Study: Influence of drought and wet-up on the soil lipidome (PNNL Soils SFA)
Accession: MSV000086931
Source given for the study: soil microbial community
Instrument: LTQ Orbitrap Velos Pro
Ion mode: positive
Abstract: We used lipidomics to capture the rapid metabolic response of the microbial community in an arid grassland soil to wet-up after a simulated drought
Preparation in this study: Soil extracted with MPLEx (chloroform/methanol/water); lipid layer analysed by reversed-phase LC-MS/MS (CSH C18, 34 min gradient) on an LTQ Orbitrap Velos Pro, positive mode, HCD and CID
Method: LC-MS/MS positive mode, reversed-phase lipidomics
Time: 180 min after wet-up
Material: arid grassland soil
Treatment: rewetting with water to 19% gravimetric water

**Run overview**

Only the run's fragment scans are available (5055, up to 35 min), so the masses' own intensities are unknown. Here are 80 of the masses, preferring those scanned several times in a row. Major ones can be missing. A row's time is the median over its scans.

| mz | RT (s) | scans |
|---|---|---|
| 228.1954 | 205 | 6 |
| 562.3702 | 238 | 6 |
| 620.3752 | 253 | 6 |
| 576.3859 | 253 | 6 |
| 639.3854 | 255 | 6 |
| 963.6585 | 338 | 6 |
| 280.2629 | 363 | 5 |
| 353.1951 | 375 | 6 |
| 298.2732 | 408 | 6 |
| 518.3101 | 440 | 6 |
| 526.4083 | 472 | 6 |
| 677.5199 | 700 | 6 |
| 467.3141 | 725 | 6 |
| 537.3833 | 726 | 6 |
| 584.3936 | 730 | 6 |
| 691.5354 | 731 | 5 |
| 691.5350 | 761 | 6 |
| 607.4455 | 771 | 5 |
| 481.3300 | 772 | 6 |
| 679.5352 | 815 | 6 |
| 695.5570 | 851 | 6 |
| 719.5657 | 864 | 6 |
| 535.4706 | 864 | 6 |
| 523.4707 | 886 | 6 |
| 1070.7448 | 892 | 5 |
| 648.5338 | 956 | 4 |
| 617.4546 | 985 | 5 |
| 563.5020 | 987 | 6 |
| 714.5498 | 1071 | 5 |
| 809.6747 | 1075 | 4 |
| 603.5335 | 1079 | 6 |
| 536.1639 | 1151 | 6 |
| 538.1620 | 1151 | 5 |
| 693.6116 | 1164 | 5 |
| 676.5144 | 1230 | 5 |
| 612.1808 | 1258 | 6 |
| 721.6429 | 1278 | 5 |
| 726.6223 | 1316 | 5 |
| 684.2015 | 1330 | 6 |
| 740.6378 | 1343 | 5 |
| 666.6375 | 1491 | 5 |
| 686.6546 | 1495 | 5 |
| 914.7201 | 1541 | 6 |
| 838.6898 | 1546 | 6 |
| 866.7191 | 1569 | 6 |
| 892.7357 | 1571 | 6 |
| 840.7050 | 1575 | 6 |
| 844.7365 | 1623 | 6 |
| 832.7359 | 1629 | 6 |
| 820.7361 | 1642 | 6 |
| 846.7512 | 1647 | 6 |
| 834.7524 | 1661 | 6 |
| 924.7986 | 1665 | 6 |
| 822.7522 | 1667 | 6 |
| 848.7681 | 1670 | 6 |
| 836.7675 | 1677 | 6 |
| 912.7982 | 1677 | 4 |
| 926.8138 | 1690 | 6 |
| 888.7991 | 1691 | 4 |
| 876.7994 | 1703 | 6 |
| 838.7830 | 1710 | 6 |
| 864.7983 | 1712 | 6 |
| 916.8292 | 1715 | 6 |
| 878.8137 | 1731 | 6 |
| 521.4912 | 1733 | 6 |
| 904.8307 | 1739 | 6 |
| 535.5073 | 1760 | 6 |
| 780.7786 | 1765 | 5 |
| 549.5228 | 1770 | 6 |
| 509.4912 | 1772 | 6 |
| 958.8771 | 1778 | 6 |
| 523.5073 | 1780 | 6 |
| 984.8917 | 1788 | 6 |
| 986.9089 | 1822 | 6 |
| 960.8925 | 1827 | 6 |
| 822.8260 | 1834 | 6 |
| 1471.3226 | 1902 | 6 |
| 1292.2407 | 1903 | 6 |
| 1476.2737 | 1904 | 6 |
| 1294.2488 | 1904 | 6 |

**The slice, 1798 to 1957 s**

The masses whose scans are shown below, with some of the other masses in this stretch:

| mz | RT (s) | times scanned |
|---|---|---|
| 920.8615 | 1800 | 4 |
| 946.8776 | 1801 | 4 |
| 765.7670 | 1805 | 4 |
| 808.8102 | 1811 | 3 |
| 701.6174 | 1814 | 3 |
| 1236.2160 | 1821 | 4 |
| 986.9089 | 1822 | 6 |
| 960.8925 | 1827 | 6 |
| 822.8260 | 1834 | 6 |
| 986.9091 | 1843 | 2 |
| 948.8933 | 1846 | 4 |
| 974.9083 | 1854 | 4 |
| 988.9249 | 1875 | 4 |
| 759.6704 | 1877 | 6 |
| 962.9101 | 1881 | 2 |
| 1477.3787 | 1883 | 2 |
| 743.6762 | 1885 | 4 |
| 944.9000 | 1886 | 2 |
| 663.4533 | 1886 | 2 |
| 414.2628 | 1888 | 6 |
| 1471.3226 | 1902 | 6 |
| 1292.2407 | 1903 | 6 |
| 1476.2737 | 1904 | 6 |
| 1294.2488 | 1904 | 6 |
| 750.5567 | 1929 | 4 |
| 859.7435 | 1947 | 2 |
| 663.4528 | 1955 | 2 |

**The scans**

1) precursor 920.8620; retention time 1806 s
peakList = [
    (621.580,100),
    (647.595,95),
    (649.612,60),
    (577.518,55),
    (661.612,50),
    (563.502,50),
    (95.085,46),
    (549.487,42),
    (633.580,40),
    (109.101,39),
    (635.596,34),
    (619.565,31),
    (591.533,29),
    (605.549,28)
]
Level 3: TG 55:1 | C58H110O6 | [M+NH4]+. Only the total of carbons and double bonds is known.
Peak formulas, by exact mass: 661.612 C43H81O4+ | 649.612 C42H81O4+ | 647.595 C42H79O4+ | 635.596 C41H79O4+ | 633.580 C41H77O4+ | 621.580 C40H77O4+ | 619.565 C40H75O4+ | 605.549 C39H73O4+ | 591.533 C38H71O4+ | 577.518 C37H69O4+ | 563.502 C36H67O4+ | 549.487 C35H65O4+ | 109.101 C8H13+ | 95.085 C7H11+

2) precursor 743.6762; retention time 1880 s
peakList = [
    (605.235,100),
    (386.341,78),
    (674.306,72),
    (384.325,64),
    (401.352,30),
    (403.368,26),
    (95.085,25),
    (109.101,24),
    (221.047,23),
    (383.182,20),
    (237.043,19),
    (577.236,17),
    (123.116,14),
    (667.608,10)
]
Fragments with one fitting formula: 123.116 C9H15+, 109.101 C8H13+, 95.085 C7H11+.

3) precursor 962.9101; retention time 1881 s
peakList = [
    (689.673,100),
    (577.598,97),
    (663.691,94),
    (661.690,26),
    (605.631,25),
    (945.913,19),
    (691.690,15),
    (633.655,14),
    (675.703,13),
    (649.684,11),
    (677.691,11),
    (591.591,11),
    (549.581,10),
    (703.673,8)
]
Ion formula probably C61H120NO6+. This scan alone may not settle the call.

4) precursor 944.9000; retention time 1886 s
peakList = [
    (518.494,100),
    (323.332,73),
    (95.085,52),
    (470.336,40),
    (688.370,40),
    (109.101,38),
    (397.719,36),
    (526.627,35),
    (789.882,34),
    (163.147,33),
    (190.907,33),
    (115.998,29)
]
Ion formula probably C61H118NO5+. This scan alone may not settle the call.

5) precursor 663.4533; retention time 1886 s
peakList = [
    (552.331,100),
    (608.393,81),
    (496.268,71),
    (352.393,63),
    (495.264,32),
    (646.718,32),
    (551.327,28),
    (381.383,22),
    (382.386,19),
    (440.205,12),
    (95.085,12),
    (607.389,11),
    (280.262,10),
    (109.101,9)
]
Ion formula C42H64O4P+; adduct and structure open. Much of the strong signal is not assigned to this ion.

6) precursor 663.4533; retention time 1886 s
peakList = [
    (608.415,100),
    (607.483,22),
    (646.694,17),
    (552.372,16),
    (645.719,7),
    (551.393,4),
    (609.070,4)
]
Likely Tris(2,4-di-tert-butylphenyl)phosphate, CC(C)(C)c1ccc(OP(=O)(Oc2ccc(C(C)(C)C)cc2C(C)(C)C)Oc2ccc(C(C)(C)C)cc2C(C)(C)C)c(C(C)(C)C)c1 (C42H63O4P, [M+H]+). Class: Organic phosphoric acids and derivatives. This scan alone may not settle the call.
Structure candidates for C42H63O4P [M+H]+, most likely first: 77% Tris(2,4-di-tert-butylphenyl)phosphate, CC(C)(C)c1ccc(OP(=O)(Oc2ccc(C(C)(C)C)cc2C(C)(C)C)Oc2ccc(C(C)(C)C)cc2C(C)(C)C)c(C(C)(C)C)c1 | 23% something else
Peak formulas, by exact mass: 552.372 C35H53O3P+•

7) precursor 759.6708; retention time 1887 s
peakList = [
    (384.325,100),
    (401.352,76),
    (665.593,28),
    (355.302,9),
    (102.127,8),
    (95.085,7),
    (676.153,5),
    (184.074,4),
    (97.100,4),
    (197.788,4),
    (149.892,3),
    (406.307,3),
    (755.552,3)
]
Fragments with one fitting formula: 102.127 C6H16N+, 95.085 C7H11+.

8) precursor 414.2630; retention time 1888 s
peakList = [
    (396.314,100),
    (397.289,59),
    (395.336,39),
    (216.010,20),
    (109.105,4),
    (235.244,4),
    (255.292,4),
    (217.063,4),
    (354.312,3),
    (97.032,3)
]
Ion formula C25H36NO4+; adduct and structure open. This scan alone may not settle the call. Much of the strong signal is not assigned to this ion.

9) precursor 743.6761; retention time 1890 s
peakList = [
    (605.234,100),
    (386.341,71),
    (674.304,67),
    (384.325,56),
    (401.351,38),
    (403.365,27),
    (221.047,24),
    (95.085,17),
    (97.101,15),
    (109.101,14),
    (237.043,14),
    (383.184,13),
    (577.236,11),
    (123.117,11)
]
Fragments with one fitting formula: 123.117 C9H15+, 109.101 C8H13+, 97.101 C7H13+, 95.085 C7H11+.

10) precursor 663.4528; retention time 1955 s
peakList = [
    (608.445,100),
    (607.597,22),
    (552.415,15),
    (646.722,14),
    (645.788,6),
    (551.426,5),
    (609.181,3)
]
Ion formula C42H64O4P+; adduct and structure open. This scan alone may not settle the call. Much of the strong signal is not assigned to this ion.

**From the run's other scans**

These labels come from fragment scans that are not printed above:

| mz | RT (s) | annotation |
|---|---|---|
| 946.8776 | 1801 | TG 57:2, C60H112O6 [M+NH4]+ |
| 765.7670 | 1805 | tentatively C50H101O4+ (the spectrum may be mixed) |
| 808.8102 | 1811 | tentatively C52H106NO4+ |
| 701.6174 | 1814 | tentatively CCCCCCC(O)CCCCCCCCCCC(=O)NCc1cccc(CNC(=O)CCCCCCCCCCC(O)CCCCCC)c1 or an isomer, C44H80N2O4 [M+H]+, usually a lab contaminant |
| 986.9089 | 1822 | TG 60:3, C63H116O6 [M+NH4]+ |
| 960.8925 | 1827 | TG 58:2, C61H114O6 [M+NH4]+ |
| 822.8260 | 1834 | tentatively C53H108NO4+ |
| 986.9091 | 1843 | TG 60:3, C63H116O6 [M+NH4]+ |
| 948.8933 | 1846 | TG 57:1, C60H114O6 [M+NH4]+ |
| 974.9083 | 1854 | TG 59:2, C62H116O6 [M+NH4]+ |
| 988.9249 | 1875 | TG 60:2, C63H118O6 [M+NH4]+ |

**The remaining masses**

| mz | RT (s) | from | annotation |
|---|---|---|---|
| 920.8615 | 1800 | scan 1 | TG 55:1, C58H110O6 [M+NH4]+ |
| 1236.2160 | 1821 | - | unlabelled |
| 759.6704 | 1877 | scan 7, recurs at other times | unlabelled (perhaps background, or a peak's tail) |
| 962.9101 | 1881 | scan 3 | tentatively C61H120NO6+ |
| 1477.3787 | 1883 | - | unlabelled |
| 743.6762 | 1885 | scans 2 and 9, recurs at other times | unlabelled (perhaps background, or a peak's tail) |
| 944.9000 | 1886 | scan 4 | tentatively C61H118NO5+ |
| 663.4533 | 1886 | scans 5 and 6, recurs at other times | likely Tris(2,4-di-tert-butylphenyl)phosphate, C42H63O4P [M+H]+, usually a lab contaminant (perhaps background, or a peak's tail) |
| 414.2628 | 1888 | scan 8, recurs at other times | probably C25H36NO4+ (the spectrum may be mixed) (perhaps background, or a peak's tail) |
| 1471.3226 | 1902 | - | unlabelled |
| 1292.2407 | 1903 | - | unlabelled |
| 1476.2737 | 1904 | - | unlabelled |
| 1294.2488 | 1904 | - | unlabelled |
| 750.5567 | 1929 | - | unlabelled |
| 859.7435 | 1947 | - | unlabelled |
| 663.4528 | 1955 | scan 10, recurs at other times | probably C42H64O4P+ (the spectrum may be mixed) (perhaps background, or a peak's tail) |